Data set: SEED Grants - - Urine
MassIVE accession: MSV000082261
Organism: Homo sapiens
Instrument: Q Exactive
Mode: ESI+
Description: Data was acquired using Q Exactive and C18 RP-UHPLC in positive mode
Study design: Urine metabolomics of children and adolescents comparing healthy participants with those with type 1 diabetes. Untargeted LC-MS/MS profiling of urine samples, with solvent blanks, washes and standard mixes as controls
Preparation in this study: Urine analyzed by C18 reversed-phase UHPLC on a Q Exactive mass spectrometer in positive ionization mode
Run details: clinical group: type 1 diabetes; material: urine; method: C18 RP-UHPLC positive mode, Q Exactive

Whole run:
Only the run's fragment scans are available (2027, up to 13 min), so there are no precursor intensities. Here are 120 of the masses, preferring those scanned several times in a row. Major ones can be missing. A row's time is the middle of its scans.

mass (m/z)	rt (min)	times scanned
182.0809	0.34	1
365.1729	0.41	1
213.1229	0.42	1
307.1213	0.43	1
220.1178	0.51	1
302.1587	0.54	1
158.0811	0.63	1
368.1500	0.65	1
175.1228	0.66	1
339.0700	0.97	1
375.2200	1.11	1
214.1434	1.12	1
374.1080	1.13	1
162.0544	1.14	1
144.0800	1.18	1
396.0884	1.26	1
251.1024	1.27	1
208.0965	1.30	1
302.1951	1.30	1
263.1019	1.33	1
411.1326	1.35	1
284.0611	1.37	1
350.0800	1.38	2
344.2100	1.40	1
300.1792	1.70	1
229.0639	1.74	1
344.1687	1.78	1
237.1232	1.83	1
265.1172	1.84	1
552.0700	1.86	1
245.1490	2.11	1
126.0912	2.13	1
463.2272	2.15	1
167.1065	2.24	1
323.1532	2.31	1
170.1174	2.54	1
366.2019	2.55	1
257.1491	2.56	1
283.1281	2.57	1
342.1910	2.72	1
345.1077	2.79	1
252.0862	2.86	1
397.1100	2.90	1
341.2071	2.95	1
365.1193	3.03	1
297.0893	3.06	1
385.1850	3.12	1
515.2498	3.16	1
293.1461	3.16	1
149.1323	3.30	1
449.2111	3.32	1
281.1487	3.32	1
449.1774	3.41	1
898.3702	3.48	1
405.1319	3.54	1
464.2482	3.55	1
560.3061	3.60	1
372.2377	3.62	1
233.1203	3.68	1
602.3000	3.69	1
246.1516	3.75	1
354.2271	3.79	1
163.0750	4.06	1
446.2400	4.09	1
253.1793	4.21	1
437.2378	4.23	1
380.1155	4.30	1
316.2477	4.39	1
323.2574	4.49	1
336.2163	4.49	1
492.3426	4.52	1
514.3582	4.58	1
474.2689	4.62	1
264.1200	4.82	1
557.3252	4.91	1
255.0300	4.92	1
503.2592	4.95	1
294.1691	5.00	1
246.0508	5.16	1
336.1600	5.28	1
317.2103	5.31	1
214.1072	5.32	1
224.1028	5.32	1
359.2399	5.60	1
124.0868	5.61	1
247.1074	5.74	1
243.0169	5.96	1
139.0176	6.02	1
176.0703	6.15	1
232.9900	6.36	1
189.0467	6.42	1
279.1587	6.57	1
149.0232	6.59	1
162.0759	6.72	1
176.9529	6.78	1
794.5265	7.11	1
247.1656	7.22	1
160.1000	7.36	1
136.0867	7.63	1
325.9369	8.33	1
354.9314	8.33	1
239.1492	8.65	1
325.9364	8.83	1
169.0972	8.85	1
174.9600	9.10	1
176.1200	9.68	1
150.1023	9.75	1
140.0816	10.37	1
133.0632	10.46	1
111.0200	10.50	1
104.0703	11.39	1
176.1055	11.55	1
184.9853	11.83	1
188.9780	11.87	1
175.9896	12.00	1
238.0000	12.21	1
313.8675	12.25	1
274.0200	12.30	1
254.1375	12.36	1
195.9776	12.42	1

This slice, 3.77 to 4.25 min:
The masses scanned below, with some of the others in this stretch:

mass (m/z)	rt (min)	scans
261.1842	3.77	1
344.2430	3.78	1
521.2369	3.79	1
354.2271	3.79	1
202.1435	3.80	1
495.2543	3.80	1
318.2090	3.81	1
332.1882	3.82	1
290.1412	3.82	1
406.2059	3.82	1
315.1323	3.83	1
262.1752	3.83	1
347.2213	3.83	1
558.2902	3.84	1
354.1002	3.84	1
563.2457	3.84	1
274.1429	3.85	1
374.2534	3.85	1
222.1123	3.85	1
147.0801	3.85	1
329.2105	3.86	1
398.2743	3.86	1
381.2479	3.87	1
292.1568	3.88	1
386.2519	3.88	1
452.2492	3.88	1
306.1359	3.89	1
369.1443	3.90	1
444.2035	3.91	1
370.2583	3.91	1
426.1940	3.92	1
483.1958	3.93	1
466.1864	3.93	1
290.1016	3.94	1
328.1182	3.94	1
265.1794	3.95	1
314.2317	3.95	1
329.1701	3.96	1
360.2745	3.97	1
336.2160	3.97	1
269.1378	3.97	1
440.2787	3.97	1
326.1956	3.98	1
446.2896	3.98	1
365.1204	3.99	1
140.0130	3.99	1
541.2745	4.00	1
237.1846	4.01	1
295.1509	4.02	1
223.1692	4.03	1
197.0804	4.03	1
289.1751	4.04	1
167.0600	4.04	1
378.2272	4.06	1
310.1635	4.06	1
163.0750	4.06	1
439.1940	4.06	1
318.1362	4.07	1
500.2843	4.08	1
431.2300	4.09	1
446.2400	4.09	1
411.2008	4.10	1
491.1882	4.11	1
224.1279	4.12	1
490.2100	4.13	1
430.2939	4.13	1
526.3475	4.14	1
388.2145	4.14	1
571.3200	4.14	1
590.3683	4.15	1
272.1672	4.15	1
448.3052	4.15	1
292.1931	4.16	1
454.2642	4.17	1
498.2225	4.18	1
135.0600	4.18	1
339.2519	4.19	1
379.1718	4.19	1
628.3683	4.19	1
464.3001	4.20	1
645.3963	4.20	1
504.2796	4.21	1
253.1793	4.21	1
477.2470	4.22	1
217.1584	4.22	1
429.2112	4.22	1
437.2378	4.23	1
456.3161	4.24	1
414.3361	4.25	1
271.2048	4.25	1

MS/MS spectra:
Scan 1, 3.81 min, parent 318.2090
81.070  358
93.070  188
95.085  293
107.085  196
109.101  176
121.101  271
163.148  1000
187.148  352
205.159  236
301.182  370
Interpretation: Ion C16H32NO3S+, likely [M+NH4]+ of C16H28O3S; structure open.
Peak formulas, by exact mass: 81.070 C6H9+; 93.070 C7H9+; 95.085 C7H11+; 107.085 C8H11+; 109.101 C8H13+; 121.101 C9H13+; 163.148 C12H19+; 187.148 C14H19+; 205.159 C14H21O+; 301.182 C16H29O3S+ (loss of NH3)

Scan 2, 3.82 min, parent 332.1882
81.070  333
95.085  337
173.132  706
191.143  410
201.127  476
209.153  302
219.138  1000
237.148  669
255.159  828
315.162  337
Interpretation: Composition C16H30NO4S+; not identified further.
Peak formulas, by exact mass: 81.070 C6H9+; 95.085 C7H11+; 173.132 C13H17+; 191.143 C13H19O+; 201.127 C14H17O+; 209.153 C13H21O2+ (loss of C3H9NO2S); 219.138 C14H19O2+; 237.148 C14H21O3+; 255.159 C14H23O4+ (loss of C2H7NS); 315.162 C16H27O4S+ (loss of NH3)

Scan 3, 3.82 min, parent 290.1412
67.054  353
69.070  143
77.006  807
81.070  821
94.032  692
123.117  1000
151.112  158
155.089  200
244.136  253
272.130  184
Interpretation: Ion C13H24NO4S+, likely [M+H]+ of C13H23NO4S; structure open.
Peak formulas, by exact mass: 67.054 C5H7+; 69.070 C5H9+; 77.006 C2H5OS+; 81.070 C6H9+; 94.032 C2H8NOS+ (loss of C11H16O3); 123.117 C9H15+ (loss of C4H9NO4S); 151.112 C10H15O+ (loss of C3H9NO3S); 155.089 C9H15S+ (loss of C4H9NO4); 244.136 C12H22NO2S+ (loss of CH2O2); 272.130 C13H22NO3S+ (loss of H2O)

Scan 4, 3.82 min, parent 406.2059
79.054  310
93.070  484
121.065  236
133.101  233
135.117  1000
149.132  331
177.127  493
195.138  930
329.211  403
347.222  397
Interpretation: Ion C18H32NO9+, likely [M+NH4]+ of C18H28O9; structure open.
Peak formulas, by exact mass: 79.054 C6H7+; 93.070 C7H9+; 121.065 C8H9O+; 133.101 C10H13+; 135.117 C10H15+; 149.132 C11H17+; 177.127 C12H17O+; 195.138 C12H19O2+

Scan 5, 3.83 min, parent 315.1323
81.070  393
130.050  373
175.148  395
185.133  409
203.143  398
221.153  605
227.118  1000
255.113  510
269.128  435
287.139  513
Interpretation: Precursor loses CO to 287.139, CH2O2 to 269.128. Fragments with one fitting formula: 130.050 C5H8NO3+, 81.070 C6H9+.

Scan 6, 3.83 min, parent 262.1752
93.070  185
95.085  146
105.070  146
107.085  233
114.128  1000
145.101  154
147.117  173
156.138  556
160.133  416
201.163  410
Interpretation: Fragments with one fitting formula: 160.133 C8H18NO2+, 156.138 C9H18NO+, 114.128 C7H16N+, 95.085 C7H11+. Tentative formulas, best first: C11H24N3O4+, score 0.19.

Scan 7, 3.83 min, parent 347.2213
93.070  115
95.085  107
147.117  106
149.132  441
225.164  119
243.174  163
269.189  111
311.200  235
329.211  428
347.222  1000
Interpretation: Composition C21H31O4+; not identified further. Class: Steroids and steroid derivatives.
Peak formulas, by exact mass: 93.070 C7H9+; 95.085 C7H11+; 147.117 C11H15+; 149.132 C11H17+ (loss of C10H14O4); 225.164 C17H21+ (loss of C4H10O4); 243.174 C17H23O+ (loss of C4H8O3); 269.189 C19H25O+ (loss of C2H6O3); 311.200 C21H27O2+ (loss of 2 H2O); 329.211 C21H29O3+ (loss of H2O); 347.222 precursor

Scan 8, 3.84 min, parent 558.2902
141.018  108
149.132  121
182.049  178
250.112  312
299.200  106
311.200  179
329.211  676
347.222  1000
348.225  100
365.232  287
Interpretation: Ion C27H44NO11+, likely [M+NH4]+ of C27H40O11; structure open.
Candidates for C27H40O11 [M+NH4]+, with the chance of each: CC12CCC(OC3OC(C(=O)O)C(O)C(O)C3O)CC1CCC1C2C(=O)CC2(C)C1CCC2(O)C(=O)CO, p=30%; CC12CCC(O)CC1CCC1C2C(=O)CC2(C)C1CCC2(O)C(=O)COC1OC(C(=O)O)C(O)C(O)C1O, p=19%; other, p=51%
Peak formulas, by exact mass: 141.018 C6H5O4+; 149.132 C11H17+; 299.200 C20H27O2+; 329.211 C21H29O3+; 347.222 C21H31O4+; 365.232 C21H33O5+ (loss of C6H11NO6)

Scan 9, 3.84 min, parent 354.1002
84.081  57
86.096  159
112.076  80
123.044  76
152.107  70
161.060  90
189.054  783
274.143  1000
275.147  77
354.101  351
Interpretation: Ion C16H20NO6S+, likely [M+H]+ of C16H19NO6S; structure open.
Candidates for C16H19NO6S [M+H]+, with the chance of each: O=C(C=CC=Cc1ccc(O)c(OS(=O)(=O)O)c1)N1CCCCC1 (in silico), p=8%; O=C(C=CC=Cc1ccc(OS(=O)(=O)O)c(O)c1)N1CCCCC1 (in silico), p=7%; other, p=85%
Peak formulas, by exact mass: 84.081 C5H10N+; 86.096 C5H12N+; 112.076 C6H10NO+; 123.044 C7H7O2+; 152.107 C9H14NO+; 161.060 C10H9O2+ (loss of C6H11NO4S); 189.054 C11H9O3+ (loss of C5H11NO3S); 274.143 C16H20NO3+ (loss of SO3); 354.101 precursor

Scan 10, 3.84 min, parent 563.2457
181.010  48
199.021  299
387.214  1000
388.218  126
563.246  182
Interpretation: Elutes with scan 8, and the two masses fit one molecule, C27H40O11, as [M+NH4]+ there and [M+Na]+ here. So this ion is probably C27H40NaO11+.
Candidates for C27H40O11 [M+Na]+, with the chance of each: Tetrahydroaldosterone-3-glucuronide, CC12CCC(OC3OC(C(=O)O)C(O)C(O)C3O)CC1CCC1C2C2CC3(C(O)O2)C(C(=O)CO)CCC13, p=17%; CC12CCC(O)CC1CCC1C2C(=O)CC2(C)C1CCC2(O)C(=O)COC1OC(C(=O)O)C(O)C(O)C1O, p=12%; other, p=71%
Peak formulas, by exact mass: 181.010 C6H6NaO5+; 199.021 C6H8NaO6+; 387.214 C21H32NaO5+ (loss of C6H8O6); 563.246 precursor

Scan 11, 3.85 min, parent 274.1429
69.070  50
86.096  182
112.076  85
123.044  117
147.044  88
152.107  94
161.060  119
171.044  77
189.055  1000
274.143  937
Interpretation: Composition C16H20NO3+; not identified further.
Peak formulas, by exact mass: 69.070 C5H9+; 86.096 C5H12N+ (loss of C11H8O3); 112.076 C6H10NO+ (loss of C10H10O2); 123.044 C7H7O2+ (loss of C9H13NO); 147.044 C9H7O2+ (loss of C7H13NO); 152.107 C9H14NO+ (loss of C7H6O2); 161.060 C10H9O2+ (loss of C6H11NO); 171.044 C11H7O2+ (loss of C5H13NO); 189.055 C11H9O3+ (loss of C5H11N); 274.143 precursor

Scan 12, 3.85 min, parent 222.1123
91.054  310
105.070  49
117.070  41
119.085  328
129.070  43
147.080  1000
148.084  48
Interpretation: Composition C12H16NO3+; not identified further. Class: Carboxylic acids and derivatives.
Peak formulas, by exact mass: 91.054 C7H7+ (loss of C5H9NO3); 105.070 C8H9+ (loss of C4H7NO3); 117.070 C9H9+ (loss of C3H7NO3); 119.085 C9H11+ (loss of C3H5NO3); 129.070 C10H9+ (loss of C2H7NO3); 147.080 C10H11O+ (loss of C2H5NO2)

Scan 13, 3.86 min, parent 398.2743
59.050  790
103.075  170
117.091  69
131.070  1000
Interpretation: Ion C18H40NO8+, likely [M+NH4]+ of C18H36O8; structure open.
Candidates for C18H36O8 [M+NH4]+, with the chance of each: CC(O)COC(C)COC(C)COC(C)COC(C)COC(C)C(=O)O (in silico), p=20%; CC(O)COC(C)COC(C)COC(C)C(=O)OC(C)COC(C)CO, p=3%; other, p=77%
Peak formulas, by exact mass: 59.050 C3H7O+; 103.075 C5H11O2+; 117.091 C6H13O2+; 131.070 C6H11O3+

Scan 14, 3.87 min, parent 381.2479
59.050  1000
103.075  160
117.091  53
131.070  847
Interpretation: Appears at about the same time as scan 13, and together they fit one molecule, C18H36O8, as [M+NH4]+ there and [M+H]+ here. The ion is then C18H37O8+.
Candidates for C18H36O8 [M+H]+, with the chance of each: CC(O)COC(C)COC(C)COC(C)COC(C)COC(C)C(=O)O (in silico), p=18%; CC(O)COC(C)COC(C)COC(C)C(=O)OC(C)COC(C)CO, p=5%; CC(O)COC(C)COC(C)COC(C)COC(C)COCCC(=O)O, p=3%; other, p=74%
Peak formulas, by exact mass: 59.050 C3H7O+; 103.075 C5H11O2+; 117.091 C6H13O2+; 131.070 C6H11O3+

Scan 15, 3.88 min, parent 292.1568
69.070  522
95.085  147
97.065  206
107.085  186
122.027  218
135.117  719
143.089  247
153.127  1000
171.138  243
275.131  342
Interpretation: Ion C13H26NO4S+, likely [M+H]+ of C13H25NO4S; structure open.
Candidates for C13H25NO4S [M+H]+, with the chance of each: CCCCCCCC(CC(=O)O)SCC(N)C(=O)O (in silico), p=17%; other, p=83%
Peak formulas, by exact mass: 69.070 C5H9+; 95.085 C7H11+ (loss of C6H15NO4S); 97.065 C6H9O+ (loss of C7H17NO3S); 107.085 C8H11+; 122.027 C3H8NO2S+ (loss of C10H18O2); 135.117 C10H15+; 143.089 C8H15S+ (loss of C5H11NO4); 153.127 C10H17O+ (loss of C3H9NO3S); 171.138 C10H19O2+ (loss of C3H7NO2S); 275.131 C13H23O4S+ (loss of NH3)

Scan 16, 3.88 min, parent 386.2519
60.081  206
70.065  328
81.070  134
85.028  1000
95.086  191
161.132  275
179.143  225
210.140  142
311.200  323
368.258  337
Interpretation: [M+H]+ of CAR 13:2;O2, C20H35NO6 (rule-based lipid annotation). Only the carbons, unsaturation and extra oxygens of the chain are known.
Peak formulas, by exact mass: 60.081 C3H10N+; 70.065 C4H8N+; 81.070 C6H9+; 85.028 C4H5O2+; 95.086 C7H11+; 161.132 C12H17+; 179.143 C12H19O+; 210.140 C16H18+•

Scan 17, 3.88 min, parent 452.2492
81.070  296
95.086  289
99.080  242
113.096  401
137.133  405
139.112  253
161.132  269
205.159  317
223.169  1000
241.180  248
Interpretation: Tentative composition C20H38NO10+. A better scan would help confirm this.
Peak formulas, by exact mass: 81.070 C6H9+; 95.086 C7H11+; 99.080 C6H11O+; 113.096 C7H13O+; 137.133 C10H17+; 139.112 C9H15O+; 161.132 C12H17+; 205.159 C14H21O+; 223.169 C14H23O2+; 241.180 C14H25O3+

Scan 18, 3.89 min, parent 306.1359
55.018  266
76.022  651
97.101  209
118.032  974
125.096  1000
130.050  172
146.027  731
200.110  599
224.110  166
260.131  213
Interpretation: Ion C13H24NO5S+, likely [M+H]+ of C13H23NO5S; structure open.
Peak formulas, by exact mass: 55.018 C3H3O+; 76.022 C2H6NS+; 97.101 C7H13+; 118.032 C4H8NOS+ (loss of C9H16O4); 125.096 C8H13O+ (loss of C5H11NO4S); 130.050 C5H8NO3+ (loss of C8H16O2S); 146.027 C5H8NO2S+ (loss of C8H16O3); 200.110 C10H18NOS+ (loss of C3H6O4); 224.110 C12H18NOS+; 260.131 C12H22NO3S+ (loss of CH2O2)

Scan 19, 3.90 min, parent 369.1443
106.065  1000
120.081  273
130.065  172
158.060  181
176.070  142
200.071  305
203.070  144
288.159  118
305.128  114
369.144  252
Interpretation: Ion C20H21N2O5+, likely [M+H]+ of C20H20N2O5; structure open.
Peak formulas, by exact mass: 106.065 C7H8N+; 120.081 C8H10N+; 130.065 C9H8N+; 158.060 C10H8NO+; 176.070 C10H10NO2+ (loss of C10H11NO3); 200.071 C12H10NO2+ (loss of C8H11NO3); 203.070 C12H11O3+ (loss of C8H10N2O2); 305.128 C19H17N2O2+ (loss of CH2O2 + H2O); 369.144 precursor

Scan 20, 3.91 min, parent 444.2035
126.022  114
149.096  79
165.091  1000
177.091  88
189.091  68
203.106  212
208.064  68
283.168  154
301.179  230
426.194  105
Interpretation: Tentative composition C21H34NO7S+. Another ion of the same compound would help confirm this.
Peak formulas, by exact mass: 126.022 C2H8NO3S+; 149.096 C10H13O+; 165.091 C10H13O2+; 177.091 C11H13O2+; 189.091 C12H13O2+; 203.106 C13H15O2+; 208.064 C7H14NO4S+; 283.168 C19H23O2+; 301.179 C19H25O3+; 426.194 C21H32NO6S+ (loss of H2O)

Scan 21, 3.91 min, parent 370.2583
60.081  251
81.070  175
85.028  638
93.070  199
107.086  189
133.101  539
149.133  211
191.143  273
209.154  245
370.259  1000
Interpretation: Fragments are those of a acylcarnitine. Mass fits CAR 13:2;O, C20H35NO5, as [M+H]+. The places of the oxygens and of any double bond are not determined.
Peak formulas, by exact mass: 60.081 C3H10N+; 81.070 C6H9+; 85.028 C4H5O2+; 93.070 C7H9+; 107.086 C8H11+; 133.101 C10H13+; 149.133 C11H17+; 191.143 C13H19O+ (loss of C7H17NO4); 209.154 C13H21O2+ (loss of C7H15NO3); 370.259 precursor

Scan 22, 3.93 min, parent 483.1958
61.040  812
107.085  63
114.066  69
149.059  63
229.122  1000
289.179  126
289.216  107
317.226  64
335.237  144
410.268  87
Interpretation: Fragments with one fitting formula: 114.066 C4H8N3O+, 107.085 C8H11+.

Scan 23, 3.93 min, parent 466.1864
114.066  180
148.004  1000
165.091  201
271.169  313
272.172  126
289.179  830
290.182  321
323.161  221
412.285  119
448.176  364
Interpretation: Tentative composition C21H33NNaO7S+.
Peak formulas, by exact mass: 148.004 C2H7NNaO3S+; 165.091 C10H13O2+; 289.179 C18H25O3+ (loss of C3H8NNaO4S); 448.176 C21H31NNaO6S+ (loss of H2O)

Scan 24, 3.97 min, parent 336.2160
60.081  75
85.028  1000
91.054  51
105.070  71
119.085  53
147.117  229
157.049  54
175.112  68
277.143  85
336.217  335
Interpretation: Tentative composition C17H31NNaO4+. Class: Fatty Acyls. Another ion of the same compound would help confirm this.
Peak formulas, by exact mass: 60.081 C3H10N+; 85.028 C4H5O2+; 91.054 C7H7+; 105.070 C8H9+; 119.085 C9H11+; 147.117 C11H15+; 157.049 C7H9O4+ (loss of C10H22NNa); 175.112 C12H15O+; 336.217 precursor

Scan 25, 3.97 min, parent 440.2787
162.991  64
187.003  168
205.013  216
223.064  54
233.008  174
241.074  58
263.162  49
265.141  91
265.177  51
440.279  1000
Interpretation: No annotation.

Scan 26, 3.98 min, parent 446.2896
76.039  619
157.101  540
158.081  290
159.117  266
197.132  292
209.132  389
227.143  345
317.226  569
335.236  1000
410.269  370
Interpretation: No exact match. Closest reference: glycocholic acid, CC(CCC(=O)NCC(=O)O)C1CCC2C3C(O)CC4CC(O)CCC4(C)C3CC(O)C12C ([M+H-H2O]+ 448.3057), shifted by -2.0157 (-H2). That gives C26H40NO5+. The formula is firmer than the structure.
Peak formulas, by exact mass: 76.039 C2H6NO2+; 157.101 C12H13+; 158.081 C7H12NO3+; 159.117 C12H15+; 197.132 C15H17+; 209.132 C16H17+; 227.143 C16H19O+; 317.226 C24H29+; 335.236 C24H31O+; 410.269 C26H36NO3+ (loss of 2 H2O)

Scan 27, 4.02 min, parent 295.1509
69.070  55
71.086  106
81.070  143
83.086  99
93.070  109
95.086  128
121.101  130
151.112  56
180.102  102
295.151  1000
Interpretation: Ion C14H24NaO5+, likely [M+Na]+ of C14H24O5; structure open. Another ion of the same compound would help confirm this.
Peak formulas, by exact mass: 69.070 C5H9+; 71.086 C5H11+; 81.070 C6H9+; 83.086 C6H11+; 93.070 C7H9+; 95.086 C7H11+; 121.101 C9H13+ (loss of C5H11NaO5); 151.112 C10H15O+ (loss of C4H9NaO4); 295.151 precursor

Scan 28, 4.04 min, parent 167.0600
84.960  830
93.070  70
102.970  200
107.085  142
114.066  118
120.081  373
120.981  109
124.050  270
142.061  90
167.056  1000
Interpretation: Not annotated.

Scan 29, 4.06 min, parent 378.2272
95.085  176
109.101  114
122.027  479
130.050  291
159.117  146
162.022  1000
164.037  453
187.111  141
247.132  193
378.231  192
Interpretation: Composition C21H32NO5+; not identified further. A better scan would help confirm this. Much of the strong signal is not assigned to this ion.

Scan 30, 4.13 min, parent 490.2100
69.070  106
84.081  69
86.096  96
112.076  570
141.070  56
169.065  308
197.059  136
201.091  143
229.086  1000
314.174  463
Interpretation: Ion C25H32NO9+, likely [M+H]+ of C25H31NO9; structure open. Class: Organooxygen compounds.
Candidates for C25H31NO9 [M+H]+, with the chance of each: COc1cc(C=CC=CC=CC(=O)N2CCCCC2)ccc1OC1OC(C(=O)O)C(O)C(O)C1O (in silico), p=15%; other, p=85%
Peak formulas, by exact mass: 69.070 C5H9+; 84.081 C5H10N+; 86.096 C5H12N+; 112.076 C6H10NO+; 141.070 C11H9+; 169.065 C12H9O+; 197.059 C13H9O2+; 201.091 C13H13O2+; 229.086 C14H13O3+; 314.174 C19H24NO3+ (loss of C6H8O6)

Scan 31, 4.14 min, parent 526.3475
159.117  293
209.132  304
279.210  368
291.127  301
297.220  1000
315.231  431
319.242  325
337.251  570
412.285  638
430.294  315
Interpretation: Tentative composition C27H48N3O7+.
Peak formulas, by exact mass: 159.117 C12H15+; 209.132 C16H17+; 279.210 C21H27+; 315.231 C21H31O2+; 319.242 C24H31+; 337.251 C24H33O+; 412.285 C26H38NO3+; 430.294 C26H40NO4+

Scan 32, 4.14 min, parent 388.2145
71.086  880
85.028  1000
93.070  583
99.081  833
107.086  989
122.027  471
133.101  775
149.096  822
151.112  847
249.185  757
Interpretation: Tentative composition C19H34NO5S+.
Peak formulas, by exact mass: 71.086 C5H11+; 85.028 C4H5O2+; 93.070 C7H9+; 99.081 C6H11O+; 107.086 C8H11+; 122.027 C3H8NO2S+; 133.101 C10H13+; 149.096 C10H13O+; 151.112 C10H15O+; 249.185 C16H25O2+ (loss of C3H9NO3S)

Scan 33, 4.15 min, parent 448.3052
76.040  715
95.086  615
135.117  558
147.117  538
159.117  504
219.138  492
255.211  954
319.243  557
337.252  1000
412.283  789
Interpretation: Composition C26H42NO5+; not identified further. A better scan would help confirm this.
Peak formulas, by exact mass: 76.040 C2H6NO2+; 95.086 C7H11+; 135.117 C10H15+; 147.117 C11H15+; 159.117 C12H15+; 219.138 C14H19O2+; 255.211 C19H27+ (loss of C7H15NO5); 319.243 C24H31+; 337.252 C24H33O+; 412.283 C26H38NO3+ (loss of 2 H2O)

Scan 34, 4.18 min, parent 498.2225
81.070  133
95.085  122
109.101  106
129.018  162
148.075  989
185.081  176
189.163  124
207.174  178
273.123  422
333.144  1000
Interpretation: Ion C26H32N3O7+, likely [M+H]+ of C26H31N3O7; structure open.
Peak formulas, by exact mass: 81.070 C6H9+; 95.085 C7H11+; 109.101 C8H13+; 129.018 C5H5O4+; 148.075 C9H10NO+; 185.081 C9H13O4+; 189.163 C14H21+; 207.174 C14H23O+; 273.123 C15H17N2O3+; 333.144 C17H21N2O5+ (loss of C9H11NO2)

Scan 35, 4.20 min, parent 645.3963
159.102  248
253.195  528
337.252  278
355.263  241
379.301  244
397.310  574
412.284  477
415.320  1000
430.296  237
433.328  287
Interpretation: Ion C32H57N2O11+, likely [M+NH4]+ of C32H53NO11; structure open. A better scan would help confirm this.
Peak formulas, by exact mass: 159.102 C8H15O3+; 253.195 C19H25+; 337.252 C24H33O+; 415.320 C27H43O3+; 433.328 C22H45N2O6+

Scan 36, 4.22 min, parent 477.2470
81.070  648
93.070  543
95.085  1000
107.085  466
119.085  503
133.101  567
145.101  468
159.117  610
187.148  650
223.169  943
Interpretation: Fragments with one fitting formula: 159.117 C12H15+, 145.101 C11H13+, 133.101 C10H13+, 119.085 C9H11+, 107.085 C8H11+, 95.085 C7H11+, 93.070 C7H9+, 81.070 C6H9+.

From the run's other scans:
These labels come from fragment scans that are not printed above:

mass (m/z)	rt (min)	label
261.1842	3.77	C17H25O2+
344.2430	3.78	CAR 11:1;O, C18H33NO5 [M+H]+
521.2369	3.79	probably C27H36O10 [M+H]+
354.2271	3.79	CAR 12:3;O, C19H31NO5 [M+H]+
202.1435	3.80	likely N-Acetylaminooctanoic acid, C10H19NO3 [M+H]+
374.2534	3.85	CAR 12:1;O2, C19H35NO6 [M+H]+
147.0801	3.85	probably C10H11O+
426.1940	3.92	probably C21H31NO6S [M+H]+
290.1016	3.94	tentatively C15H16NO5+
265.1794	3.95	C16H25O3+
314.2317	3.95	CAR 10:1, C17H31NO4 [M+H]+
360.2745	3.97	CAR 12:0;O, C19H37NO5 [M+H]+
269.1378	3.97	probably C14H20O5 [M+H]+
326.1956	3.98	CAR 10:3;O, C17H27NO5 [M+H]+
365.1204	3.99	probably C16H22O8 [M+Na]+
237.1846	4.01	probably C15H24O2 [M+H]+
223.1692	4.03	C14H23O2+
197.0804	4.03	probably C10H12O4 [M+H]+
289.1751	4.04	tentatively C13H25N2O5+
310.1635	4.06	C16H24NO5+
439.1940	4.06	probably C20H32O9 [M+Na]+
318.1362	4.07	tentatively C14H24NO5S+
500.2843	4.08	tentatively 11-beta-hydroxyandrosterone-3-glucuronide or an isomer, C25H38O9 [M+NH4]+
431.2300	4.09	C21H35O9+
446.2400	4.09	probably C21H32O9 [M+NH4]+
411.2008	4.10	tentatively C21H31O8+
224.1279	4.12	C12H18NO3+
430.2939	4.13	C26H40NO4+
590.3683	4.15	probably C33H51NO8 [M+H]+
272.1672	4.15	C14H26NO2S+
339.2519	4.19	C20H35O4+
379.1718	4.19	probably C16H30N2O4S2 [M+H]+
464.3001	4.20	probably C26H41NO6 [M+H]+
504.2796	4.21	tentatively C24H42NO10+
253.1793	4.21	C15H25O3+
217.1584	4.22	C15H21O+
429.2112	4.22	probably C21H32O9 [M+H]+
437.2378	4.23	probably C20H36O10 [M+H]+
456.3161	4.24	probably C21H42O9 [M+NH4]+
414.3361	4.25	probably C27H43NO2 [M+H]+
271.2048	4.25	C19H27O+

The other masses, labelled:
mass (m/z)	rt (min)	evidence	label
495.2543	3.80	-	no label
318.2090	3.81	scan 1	probably C16H28O3S [M+NH4]+
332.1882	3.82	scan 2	C16H30NO4S+
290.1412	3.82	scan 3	probably C13H23NO4S [M+H]+
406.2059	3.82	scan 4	probably C18H28O9 [M+NH4]+
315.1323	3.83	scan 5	no label
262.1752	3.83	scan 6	no label
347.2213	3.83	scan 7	C21H31O4+
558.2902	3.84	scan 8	probably C27H40O11 [M+NH4]+
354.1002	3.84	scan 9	probably C16H19NO6S [M+H]+
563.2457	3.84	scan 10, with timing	probably [M+Na]+ of the molecule that gives 558.2902 (C27H40O11)
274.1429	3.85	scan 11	C16H20NO3+
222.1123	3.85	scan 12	C12H16NO3+
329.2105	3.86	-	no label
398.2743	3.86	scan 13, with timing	probably [M+NH4]+ of the molecule that gives 381.2479 (C18H36O8)
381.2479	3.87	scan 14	probably C18H36O8 [M+H]+
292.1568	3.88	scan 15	probably C13H25NO4S [M+H]+
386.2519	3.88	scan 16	CAR 13:2;O2, C20H35NO6 [M+H]+
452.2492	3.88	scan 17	tentatively C20H38NO10+
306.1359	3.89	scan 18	probably C13H23NO5S [M+H]+
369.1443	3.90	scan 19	probably C20H20N2O5 [M+H]+
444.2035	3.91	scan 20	tentatively C21H34NO7S+
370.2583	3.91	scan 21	CAR 13:2;O, C20H35NO5 [M+H]+
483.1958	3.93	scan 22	no label
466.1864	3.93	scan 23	tentatively C21H33NNaO7S+
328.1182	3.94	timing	probably [M+Na]+ of the molecule that gives 306.1359 (C13H23NO5S)
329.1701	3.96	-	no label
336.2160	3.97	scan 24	tentatively C17H31NNaO4+
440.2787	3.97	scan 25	no label
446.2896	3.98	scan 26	C26H40NO5+
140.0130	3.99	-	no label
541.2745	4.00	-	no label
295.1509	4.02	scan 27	probably C14H24O5 [M+Na]+
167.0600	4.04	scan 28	no label
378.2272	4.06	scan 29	probably C21H32NO5+ (the spectrum may be mixed)
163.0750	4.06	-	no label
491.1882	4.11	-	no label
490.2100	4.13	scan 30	probably C25H31NO9 [M+H]+
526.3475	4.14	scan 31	tentatively C27H48N3O7+
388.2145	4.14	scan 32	tentatively C19H34NO5S+
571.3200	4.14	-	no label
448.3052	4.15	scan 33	probably C26H42NO5+
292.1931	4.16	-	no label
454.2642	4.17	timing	probably [M+NH4]+ of the molecule that gives 437.2378 (C20H36O10)
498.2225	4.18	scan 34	probably C26H31N3O7 [M+H]+
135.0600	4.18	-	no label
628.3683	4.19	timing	probably [M+H]+ of the molecule that gives 645.3963 (C32H53NO11)
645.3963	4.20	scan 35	probably C32H53NO11 [M+NH4]+
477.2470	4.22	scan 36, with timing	probably [M+K]+ of the molecule that gives 456.3161 (C21H42O9)

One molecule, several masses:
- At 3.84 min, 2 masses probably come from one molecule, C27H40O11: 558.2902 [M+NH4]+ and 563.2457 [M+Na]+.
- At 3.87 min, 2 masses probably come from one molecule, C18H36O8: 381.2479 [M+H]+ and 398.2743 [M+NH4]+.
- At 3.89 min, 2 masses probably come from one molecule, C13H23NO5S: 306.1359 [M+H]+ and 328.1182 [M+Na]+.
- At 4.20 min, 2 masses probably come from one molecule, C32H53NO11: 645.3963 [M+NH4]+ and 628.3683 [M+H]+.
- At 4.23 min, 2 masses probably come from one molecule, C20H36O10: 437.2378 [M+H]+ and 454.2642 [M+NH4]+.
- At 4.24 min, 2 masses probably come from one molecule, C21H42O9: 456.3161 [M+NH4]+ and 477.2470 [M+K]+.